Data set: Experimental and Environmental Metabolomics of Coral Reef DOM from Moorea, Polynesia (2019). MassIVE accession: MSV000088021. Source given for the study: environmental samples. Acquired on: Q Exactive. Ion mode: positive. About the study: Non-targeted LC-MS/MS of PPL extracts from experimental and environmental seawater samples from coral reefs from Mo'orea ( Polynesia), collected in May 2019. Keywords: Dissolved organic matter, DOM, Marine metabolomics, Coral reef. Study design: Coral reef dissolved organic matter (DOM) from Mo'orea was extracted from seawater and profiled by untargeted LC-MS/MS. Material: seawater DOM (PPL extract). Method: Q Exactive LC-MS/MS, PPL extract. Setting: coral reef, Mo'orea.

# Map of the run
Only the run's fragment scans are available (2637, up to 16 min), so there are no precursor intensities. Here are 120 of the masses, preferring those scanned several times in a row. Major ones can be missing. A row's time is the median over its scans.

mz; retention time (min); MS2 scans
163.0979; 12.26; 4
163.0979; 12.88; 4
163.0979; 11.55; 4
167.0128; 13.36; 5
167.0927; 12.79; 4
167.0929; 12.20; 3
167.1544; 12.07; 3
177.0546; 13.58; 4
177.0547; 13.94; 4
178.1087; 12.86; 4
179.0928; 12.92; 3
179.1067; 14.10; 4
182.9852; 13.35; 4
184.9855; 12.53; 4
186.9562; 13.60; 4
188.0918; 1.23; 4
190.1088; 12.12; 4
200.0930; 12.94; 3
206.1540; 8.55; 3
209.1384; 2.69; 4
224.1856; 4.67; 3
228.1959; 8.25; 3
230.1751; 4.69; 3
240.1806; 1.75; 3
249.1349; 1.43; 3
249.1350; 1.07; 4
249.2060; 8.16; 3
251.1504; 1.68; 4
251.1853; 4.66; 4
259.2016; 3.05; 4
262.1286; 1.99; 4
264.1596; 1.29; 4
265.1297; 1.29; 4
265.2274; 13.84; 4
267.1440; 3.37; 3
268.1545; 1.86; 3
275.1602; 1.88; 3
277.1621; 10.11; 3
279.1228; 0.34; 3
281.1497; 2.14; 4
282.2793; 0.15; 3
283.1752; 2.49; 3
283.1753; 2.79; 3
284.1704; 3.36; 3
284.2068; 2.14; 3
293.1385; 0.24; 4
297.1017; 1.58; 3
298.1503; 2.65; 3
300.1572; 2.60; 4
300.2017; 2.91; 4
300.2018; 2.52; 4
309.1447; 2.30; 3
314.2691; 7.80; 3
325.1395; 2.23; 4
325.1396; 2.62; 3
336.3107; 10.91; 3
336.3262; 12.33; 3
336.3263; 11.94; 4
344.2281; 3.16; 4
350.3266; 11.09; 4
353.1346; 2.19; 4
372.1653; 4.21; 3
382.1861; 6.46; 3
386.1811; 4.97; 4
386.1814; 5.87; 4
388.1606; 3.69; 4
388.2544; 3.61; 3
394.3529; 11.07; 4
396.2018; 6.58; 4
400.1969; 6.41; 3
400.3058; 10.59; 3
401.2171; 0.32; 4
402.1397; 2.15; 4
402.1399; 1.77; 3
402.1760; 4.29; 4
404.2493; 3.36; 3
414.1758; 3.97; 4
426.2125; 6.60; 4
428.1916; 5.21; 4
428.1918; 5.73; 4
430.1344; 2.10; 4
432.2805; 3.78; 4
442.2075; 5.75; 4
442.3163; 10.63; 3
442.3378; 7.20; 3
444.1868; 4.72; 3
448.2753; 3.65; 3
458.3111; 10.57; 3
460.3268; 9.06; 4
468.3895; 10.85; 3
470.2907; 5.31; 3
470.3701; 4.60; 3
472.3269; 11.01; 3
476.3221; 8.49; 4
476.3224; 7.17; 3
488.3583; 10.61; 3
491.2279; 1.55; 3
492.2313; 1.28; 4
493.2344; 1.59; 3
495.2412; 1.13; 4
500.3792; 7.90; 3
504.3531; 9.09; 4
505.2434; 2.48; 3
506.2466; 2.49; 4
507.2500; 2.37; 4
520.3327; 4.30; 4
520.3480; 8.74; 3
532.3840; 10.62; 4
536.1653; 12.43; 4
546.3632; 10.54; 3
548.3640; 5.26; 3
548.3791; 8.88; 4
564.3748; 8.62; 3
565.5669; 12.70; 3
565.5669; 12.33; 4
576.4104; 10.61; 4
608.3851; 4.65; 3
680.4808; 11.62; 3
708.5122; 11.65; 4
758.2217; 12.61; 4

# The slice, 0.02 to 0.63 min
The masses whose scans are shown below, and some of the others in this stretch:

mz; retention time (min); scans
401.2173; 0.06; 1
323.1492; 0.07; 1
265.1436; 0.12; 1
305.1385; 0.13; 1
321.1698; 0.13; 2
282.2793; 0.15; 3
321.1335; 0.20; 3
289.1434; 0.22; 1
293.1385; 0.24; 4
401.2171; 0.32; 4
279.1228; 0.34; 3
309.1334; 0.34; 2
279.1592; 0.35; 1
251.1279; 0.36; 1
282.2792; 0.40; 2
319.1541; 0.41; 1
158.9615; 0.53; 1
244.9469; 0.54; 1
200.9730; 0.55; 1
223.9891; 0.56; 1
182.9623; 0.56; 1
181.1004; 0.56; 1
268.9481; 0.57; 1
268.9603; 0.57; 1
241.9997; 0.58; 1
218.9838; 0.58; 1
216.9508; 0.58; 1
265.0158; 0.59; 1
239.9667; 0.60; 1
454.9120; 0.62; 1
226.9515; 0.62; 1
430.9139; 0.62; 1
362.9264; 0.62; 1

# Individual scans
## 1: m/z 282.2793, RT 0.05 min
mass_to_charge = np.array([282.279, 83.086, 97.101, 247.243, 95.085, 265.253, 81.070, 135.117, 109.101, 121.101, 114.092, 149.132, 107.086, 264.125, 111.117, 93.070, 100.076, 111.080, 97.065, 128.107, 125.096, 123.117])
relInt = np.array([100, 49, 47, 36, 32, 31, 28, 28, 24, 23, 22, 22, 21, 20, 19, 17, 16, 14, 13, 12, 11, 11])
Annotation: Tentatively the lipid FA 18:1 amide (C18H35NO, [M+H]+). Confidence 0.63.
Annotated peaks:
81.070 = C6H9+
83.086 = C6H11+
93.070 = C7H9+
95.085 = C7H11+
97.065 = C6H9O+
97.101 = C7H13+
100.076 = C5H10NO+
107.086 = C8H11+
109.101 = C8H13+
111.080 = C7H11O+
111.117 = C8H15+
114.092 = C6H12NO+
121.101 = C9H13+
123.117 = C9H15+
125.096 = C8H13O+
128.107 = C7H14NO+
135.117 = C10H15+
149.132 = C11H17+
247.243 = C18H31+
265.253 = C18H33O+
282.279 = precursor

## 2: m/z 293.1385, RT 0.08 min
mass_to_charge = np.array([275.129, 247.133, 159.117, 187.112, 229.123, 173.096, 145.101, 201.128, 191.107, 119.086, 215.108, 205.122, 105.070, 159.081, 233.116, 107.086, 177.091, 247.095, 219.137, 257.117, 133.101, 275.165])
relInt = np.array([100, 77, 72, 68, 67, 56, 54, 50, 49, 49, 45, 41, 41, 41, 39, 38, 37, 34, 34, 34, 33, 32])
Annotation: Mass differences fit H2O to 275.129, CH2O2 to 247.133, C2H4O2 to 233.116, CH2O2 + H2O to 229.123. Fragments with one fitting formula: 159.117 C12H15+, 145.101 C11H13+, 133.101 C10H13+, 119.086 C9H11+, 107.086 C8H11+, 105.070 C8H9+. No confident formula. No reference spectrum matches.

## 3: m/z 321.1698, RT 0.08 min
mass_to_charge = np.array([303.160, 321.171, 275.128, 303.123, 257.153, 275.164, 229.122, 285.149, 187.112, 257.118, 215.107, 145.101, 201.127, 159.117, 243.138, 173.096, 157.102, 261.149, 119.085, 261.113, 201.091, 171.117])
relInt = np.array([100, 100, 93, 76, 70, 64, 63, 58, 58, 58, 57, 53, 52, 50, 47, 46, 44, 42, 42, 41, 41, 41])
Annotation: C18H25O5+; most likely C18H24O5 as [M+H]+. No structure assigned. Confidence 0.88.
Annotated peaks:
119.085 = C9H11+
145.101 = C11H13+
157.102 = C12H13+
159.117 = C12H15+
171.117 = C13H15+
173.096 = C12H13O+
187.112 = C13H15O+
201.091 = C13H13O2+
201.127 = C14H17O+
215.107 = C14H15O2+
229.122 = C15H17O2+
243.138 = C16H19O2+
257.118 = C16H17O3+
257.153 = C17H21O2+
261.113 = C15H17O4+
261.149 = C16H21O3+
275.128 = C16H19O4+
275.164 = C17H23O3+
285.149 = C18H21O3+
303.160 = C18H23O4+
321.171 = precursor

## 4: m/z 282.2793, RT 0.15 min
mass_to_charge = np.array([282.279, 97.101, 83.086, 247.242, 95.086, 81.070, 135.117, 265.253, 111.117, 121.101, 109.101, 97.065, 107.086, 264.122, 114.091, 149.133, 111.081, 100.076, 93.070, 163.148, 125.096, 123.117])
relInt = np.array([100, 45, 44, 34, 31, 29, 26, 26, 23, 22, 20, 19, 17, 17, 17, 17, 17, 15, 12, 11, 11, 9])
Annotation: Tentatively the lipid FA 18:1 amide (C18H35NO, [M+H]+). Confidence 0.63.
Annotated peaks:
81.070 = C6H9+
83.086 = C6H11+
93.070 = C7H9+
95.086 = C7H11+
97.065 = C6H9O+
97.101 = C7H13+
100.076 = C5H10NO+
107.086 = C8H11+
109.101 = C8H13+
111.081 = C7H11O+
111.117 = C8H15+
114.091 = C6H12NO+
121.101 = C9H13+
123.117 = C9H15+
125.096 = C8H13O+
135.117 = C10H15+
149.133 = C11H17+
247.242 = C18H31+
265.253 = C18H33O+
282.279 = precursor

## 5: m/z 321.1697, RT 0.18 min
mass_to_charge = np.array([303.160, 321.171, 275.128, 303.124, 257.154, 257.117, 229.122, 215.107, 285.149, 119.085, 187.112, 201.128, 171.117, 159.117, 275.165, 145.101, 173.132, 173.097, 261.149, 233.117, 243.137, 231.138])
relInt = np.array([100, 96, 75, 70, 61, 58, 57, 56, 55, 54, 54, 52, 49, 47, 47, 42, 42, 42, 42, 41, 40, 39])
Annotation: C18H25O5+; most likely C18H24O5 as [M+H]+. No structure assigned. Confidence 0.87.
Annotated peaks:
119.085 = C9H11+
145.101 = C11H13+
159.117 = C12H15+
171.117 = C13H15+
173.097 = C12H13O+
173.132 = C13H17+
187.112 = C13H15O+
201.128 = C14H17O+
215.107 = C14H15O2+
229.122 = C15H17O2+
231.138 = C15H19O2+
233.117 = C14H17O3+
243.137 = C16H19O2+
257.117 = C16H17O3+
257.154 = C17H21O2+
261.149 = C16H21O3+
275.128 = C16H19O4+
275.165 = C17H23O3+
285.149 = C18H21O3+
303.160 = C18H23O4+
321.171 = precursor

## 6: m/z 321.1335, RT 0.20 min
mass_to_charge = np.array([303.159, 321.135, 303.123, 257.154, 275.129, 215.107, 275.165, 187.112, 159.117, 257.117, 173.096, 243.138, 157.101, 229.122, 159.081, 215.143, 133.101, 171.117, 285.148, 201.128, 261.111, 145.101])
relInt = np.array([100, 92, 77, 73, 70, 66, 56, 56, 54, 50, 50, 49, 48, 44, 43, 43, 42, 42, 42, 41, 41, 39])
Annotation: C17H21O6+; most likely C17H20O6 as [M+H]+. No structure assigned. Confidence 0.86.
Annotated peaks:
133.101 = C10H13+
145.101 = C11H13+
157.101 = C12H13+
159.081 = C11H11O+
159.117 = C12H15+
171.117 = C13H15+
173.096 = C12H13O+
187.112 = C13H15O+
201.128 = C14H17O+
215.107 = C14H15O2+
215.143 = C15H19O+
229.122 = C15H17O2+
243.138 = C16H19O2+
257.117 = C16H17O3+
275.129 = C16H19O4+
303.123 = C17H19O5+
321.135 = precursor

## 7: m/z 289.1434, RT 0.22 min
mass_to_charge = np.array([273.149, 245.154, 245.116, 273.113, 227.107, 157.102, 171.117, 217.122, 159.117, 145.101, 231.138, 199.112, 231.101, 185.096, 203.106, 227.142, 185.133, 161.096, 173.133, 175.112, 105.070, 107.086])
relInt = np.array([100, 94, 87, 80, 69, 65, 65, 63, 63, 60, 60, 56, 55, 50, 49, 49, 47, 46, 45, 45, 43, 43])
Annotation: Composition C17H21O4+; not identified further. Confidence 1.00.
Annotated peaks:
105.070 = C8H9+
107.086 = C8H11+
145.101 = C11H13+
157.102 = C12H13+
159.117 = C12H15+
161.096 = C11H13O+
171.117 = C13H15+
173.133 = C13H17+
175.112 = C12H15O+
185.096 = C13H13O+
185.133 = C14H17+
199.112 = C14H15O+
203.106 = C13H15O2+
217.122 = C14H17O2+
227.107 = C15H15O2+
227.142 = C16H19O+
231.101 = C14H15O3+
231.138 = C15H19O2+
245.154 = C16H21O2+

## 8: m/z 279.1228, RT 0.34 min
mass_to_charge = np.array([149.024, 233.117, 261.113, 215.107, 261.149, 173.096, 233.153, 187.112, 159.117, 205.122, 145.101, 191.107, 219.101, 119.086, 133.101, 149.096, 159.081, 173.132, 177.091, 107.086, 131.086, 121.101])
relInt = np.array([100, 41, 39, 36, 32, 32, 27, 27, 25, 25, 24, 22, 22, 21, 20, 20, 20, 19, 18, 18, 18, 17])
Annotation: Mass differences fit H2O to 261.113, CH2O2 to 233.117, CH2O2 + H2O to 215.107, C2H2O3 to 205.122. Fragments with one fitting formula: 173.132 C13H17+, 159.117 C12H15+, 149.096 C10H13O+, 145.101 C11H13+, 133.101 C10H13+, 131.086 C10H11+, 121.101 C9H13+, 119.086 C9H11+, 107.086 C8H11+. No confident formula. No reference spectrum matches.

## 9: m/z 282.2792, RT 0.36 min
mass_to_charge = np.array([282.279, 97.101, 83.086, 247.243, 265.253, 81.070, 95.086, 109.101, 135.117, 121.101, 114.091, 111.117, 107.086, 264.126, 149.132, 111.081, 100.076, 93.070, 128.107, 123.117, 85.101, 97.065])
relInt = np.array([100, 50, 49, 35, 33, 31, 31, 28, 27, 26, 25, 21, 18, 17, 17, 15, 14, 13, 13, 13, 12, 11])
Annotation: Tentatively the lipid FA 18:1 amide (C18H35NO, [M+H]+). Confidence 0.63.
Annotated peaks:
81.070 = C6H9+
83.086 = C6H11+
85.101 = C6H13+
93.070 = C7H9+
95.086 = C7H11+
97.065 = C6H9O+
97.101 = C7H13+
100.076 = C5H10NO+
107.086 = C8H11+
109.101 = C8H13+
111.081 = C7H11O+
111.117 = C8H15+
114.091 = C6H12NO+
121.101 = C9H13+
123.117 = C9H15+
128.107 = C7H14NO+
135.117 = C10H15+
149.132 = C11H17+
247.243 = C18H31+
265.253 = C18H33O+
282.279 = precursor

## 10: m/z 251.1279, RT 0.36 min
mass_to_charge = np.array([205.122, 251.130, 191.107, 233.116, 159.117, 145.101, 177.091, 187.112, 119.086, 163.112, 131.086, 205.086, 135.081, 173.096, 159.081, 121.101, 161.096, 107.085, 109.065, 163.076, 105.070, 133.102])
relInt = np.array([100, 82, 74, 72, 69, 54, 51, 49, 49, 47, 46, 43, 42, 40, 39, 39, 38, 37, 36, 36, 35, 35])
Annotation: Mass differences fit CH2O2 to 205.122, C2H4O2 to 191.107, CH2O2 + H2O to 187.112, C5H8O4 to 119.086. Fragments with one fitting formula: 163.112 C11H15O+, 159.117 C12H15+, 145.101 C11H13+, 135.081 C9H11O+, 133.102 C10H13+, 131.086 C10H11+, 121.101 C9H13+, 119.086 C9H11+, 109.065 C7H9O+, 107.085 C8H11+, 105.070 C8H9+. No confident formula. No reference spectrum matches.

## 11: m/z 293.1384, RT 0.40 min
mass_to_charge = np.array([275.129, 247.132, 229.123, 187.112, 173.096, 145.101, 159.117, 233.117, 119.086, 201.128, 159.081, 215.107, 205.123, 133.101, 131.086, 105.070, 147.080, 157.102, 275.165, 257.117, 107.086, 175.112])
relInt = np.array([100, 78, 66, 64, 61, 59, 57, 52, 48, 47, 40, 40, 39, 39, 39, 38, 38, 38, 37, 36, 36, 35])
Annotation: Mass differences fit H2O to 275.129, CH2O2 to 247.132, C2H4O2 to 233.117, CH2O2 + H2O to 229.123. Fragments with one fitting formula: 159.117 C12H15+, 157.102 C12H13+, 145.101 C11H13+, 133.101 C10H13+, 131.086 C10H11+, 119.086 C9H11+, 107.086 C8H11+, 105.070 C8H9+. No confident formula. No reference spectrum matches.

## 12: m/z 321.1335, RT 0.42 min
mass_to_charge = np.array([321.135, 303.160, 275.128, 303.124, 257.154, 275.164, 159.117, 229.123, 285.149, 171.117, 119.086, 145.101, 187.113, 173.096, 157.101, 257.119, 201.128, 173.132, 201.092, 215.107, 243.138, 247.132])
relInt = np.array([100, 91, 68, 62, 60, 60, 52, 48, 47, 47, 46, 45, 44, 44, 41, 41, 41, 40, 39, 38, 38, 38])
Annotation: C17H21O6+; most likely C17H20O6 as [M+H]+. No structure assigned. Confidence 0.86.
Annotated peaks:
119.086 = C9H11+
145.101 = C11H13+
157.101 = C12H13+
159.117 = C12H15+
171.117 = C13H15+
173.096 = C12H13O+
173.132 = C13H17+
187.113 = C13H15O+
201.092 = C13H13O2+
201.128 = C14H17O+
215.107 = C14H15O2+
229.123 = C15H17O2+
243.138 = C16H19O2+
247.132 = C15H19O3+
275.128 = C16H19O4+
303.124 = C17H19O5+
321.135 = precursor

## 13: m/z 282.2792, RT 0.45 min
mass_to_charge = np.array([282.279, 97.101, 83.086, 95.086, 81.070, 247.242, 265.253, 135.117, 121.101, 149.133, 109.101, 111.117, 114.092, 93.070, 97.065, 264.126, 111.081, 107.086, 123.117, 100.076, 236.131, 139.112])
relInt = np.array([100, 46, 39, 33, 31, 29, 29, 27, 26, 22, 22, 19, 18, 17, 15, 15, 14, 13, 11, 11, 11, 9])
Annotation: Tentatively the lipid FA 18:1 amide (C18H35NO, [M+H]+). Confidence 0.63.
Annotated peaks:
81.070 = C6H9+
83.086 = C6H11+
93.070 = C7H9+
95.086 = C7H11+
97.065 = C6H9O+
97.101 = C7H13+
100.076 = C5H10NO+
107.086 = C8H11+
109.101 = C8H13+
111.081 = C7H11O+
111.117 = C8H15+
114.092 = C6H12NO+
121.101 = C9H13+
123.117 = C9H15+
135.117 = C10H15+
139.112 = C9H15O+
149.133 = C11H17+
247.242 = C18H31+
265.253 = C18H33O+
282.279 = precursor

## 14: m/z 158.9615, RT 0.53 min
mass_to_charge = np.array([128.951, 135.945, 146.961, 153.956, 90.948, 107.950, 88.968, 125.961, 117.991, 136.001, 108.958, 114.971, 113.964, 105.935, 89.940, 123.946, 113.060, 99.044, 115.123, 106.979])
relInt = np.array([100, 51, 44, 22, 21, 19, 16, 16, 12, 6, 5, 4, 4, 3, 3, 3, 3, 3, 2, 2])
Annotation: Likely salt cluster ion. Confidence 0.80.

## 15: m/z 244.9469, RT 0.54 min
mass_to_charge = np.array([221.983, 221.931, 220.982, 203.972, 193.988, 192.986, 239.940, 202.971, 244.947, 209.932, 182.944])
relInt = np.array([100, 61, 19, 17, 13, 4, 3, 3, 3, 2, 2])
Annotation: Likely inorganic or metal-containing ion. Confidence 0.80.

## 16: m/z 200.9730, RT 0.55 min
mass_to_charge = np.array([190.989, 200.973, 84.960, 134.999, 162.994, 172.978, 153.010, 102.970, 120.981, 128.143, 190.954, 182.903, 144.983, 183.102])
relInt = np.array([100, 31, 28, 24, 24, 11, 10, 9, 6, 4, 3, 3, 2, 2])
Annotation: Likely calcium adduct ion: CaC8H3NO3+. Confidence 0.93.

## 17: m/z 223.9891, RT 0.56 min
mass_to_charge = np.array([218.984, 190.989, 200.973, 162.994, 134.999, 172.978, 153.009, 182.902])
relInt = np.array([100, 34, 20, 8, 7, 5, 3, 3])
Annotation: Likely metal adduct ion. Confidence 0.58.

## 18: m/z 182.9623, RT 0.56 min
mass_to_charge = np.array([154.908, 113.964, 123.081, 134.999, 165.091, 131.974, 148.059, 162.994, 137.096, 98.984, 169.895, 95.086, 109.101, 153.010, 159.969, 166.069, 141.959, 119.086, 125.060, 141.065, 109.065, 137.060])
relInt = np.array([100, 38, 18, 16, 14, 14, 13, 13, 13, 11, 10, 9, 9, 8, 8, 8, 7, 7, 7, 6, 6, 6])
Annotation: Likely inorganic or metal-containing ion. This scan alone may not settle the call. Confidence 0.78.

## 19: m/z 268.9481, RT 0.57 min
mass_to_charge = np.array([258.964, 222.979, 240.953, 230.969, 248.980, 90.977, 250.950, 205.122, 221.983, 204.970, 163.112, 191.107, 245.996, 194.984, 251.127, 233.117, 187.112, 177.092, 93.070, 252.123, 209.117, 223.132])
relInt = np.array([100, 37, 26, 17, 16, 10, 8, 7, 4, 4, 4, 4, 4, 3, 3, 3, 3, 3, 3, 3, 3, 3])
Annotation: Likely inorganic or metal-containing ion. Confidence 0.80.

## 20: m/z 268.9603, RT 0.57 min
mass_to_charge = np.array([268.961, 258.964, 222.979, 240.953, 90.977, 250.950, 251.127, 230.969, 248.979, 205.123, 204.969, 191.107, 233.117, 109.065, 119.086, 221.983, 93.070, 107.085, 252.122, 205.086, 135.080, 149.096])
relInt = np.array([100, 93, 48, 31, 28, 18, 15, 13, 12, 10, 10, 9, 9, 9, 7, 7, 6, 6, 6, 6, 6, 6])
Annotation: Likely inorganic or metal-containing ion. This scan alone may not settle the call. Confidence 0.78.

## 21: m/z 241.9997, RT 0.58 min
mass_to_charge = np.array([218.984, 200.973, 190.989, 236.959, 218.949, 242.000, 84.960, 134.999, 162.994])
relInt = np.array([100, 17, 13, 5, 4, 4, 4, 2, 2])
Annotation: Likely inorganic or metal-containing ion. Confidence 0.80.

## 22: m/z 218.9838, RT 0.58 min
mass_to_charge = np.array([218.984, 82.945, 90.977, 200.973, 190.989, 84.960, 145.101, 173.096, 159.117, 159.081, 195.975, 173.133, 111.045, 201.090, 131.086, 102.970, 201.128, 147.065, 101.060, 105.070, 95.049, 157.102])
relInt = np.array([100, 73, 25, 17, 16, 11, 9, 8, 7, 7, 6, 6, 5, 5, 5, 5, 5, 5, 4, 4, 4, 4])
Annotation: Likely inorganic or metal-containing ion. This scan alone may not settle the call. Confidence 0.78.

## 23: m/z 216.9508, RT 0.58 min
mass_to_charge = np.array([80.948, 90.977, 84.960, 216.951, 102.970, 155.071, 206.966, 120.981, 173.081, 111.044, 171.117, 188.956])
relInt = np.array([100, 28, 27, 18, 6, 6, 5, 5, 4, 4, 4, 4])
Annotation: Likely inorganic or metal-containing ion. Confidence 0.80.

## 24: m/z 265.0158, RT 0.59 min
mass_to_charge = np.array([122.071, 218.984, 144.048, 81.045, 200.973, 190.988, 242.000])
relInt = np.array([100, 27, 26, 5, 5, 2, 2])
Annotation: Likely inorganic or metal-containing ion. This scan alone may not settle the call. Confidence 0.78.

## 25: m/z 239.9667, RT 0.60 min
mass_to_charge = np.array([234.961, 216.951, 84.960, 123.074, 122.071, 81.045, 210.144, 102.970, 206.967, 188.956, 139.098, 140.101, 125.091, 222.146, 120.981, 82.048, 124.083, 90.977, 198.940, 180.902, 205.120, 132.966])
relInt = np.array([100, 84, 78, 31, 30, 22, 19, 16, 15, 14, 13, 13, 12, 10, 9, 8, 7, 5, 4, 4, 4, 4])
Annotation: Likely inorganic or metal-containing ion. This scan alone may not settle the call. Confidence 0.78.

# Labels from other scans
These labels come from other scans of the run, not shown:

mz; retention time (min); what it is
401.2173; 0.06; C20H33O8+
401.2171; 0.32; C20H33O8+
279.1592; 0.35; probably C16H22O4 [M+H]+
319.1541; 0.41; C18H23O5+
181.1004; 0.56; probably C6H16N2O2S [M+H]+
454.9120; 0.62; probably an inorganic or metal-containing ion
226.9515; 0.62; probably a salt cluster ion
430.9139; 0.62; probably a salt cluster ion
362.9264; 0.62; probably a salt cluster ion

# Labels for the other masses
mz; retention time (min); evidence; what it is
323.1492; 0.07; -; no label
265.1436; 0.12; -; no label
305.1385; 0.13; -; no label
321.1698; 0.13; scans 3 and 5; probably C18H24O5 [M+H]+
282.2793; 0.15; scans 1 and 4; tentatively FA 18:1 amide, C18H35NO [M+H]+, usually a lab contaminant
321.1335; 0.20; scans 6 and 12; probably C17H20O6 [M+H]+
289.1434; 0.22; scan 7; C17H21O4+
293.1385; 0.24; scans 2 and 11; no label
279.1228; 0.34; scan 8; no label
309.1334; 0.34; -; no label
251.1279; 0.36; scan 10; no label
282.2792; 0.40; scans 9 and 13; tentatively FA 18:1 amide, C18H35NO [M+H]+, usually a lab contaminant
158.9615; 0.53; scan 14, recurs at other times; probably a salt cluster ion (perhaps background, or a peak's tail)
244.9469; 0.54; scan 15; probably an inorganic or metal-containing ion
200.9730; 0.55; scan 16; probably a calcium adduct ion
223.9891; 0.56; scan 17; probably a metal adduct ion
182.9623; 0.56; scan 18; probably an inorganic or metal-containing ion
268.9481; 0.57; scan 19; probably an inorganic or metal-containing ion
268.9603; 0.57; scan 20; probably an inorganic or metal-containing ion
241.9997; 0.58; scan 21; probably an inorganic or metal-containing ion
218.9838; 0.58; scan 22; probably an inorganic or metal-containing ion
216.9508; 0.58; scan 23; probably an inorganic or metal-containing ion
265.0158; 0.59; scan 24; probably an inorganic or metal-containing ion
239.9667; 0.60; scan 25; probably an inorganic or metal-containing ion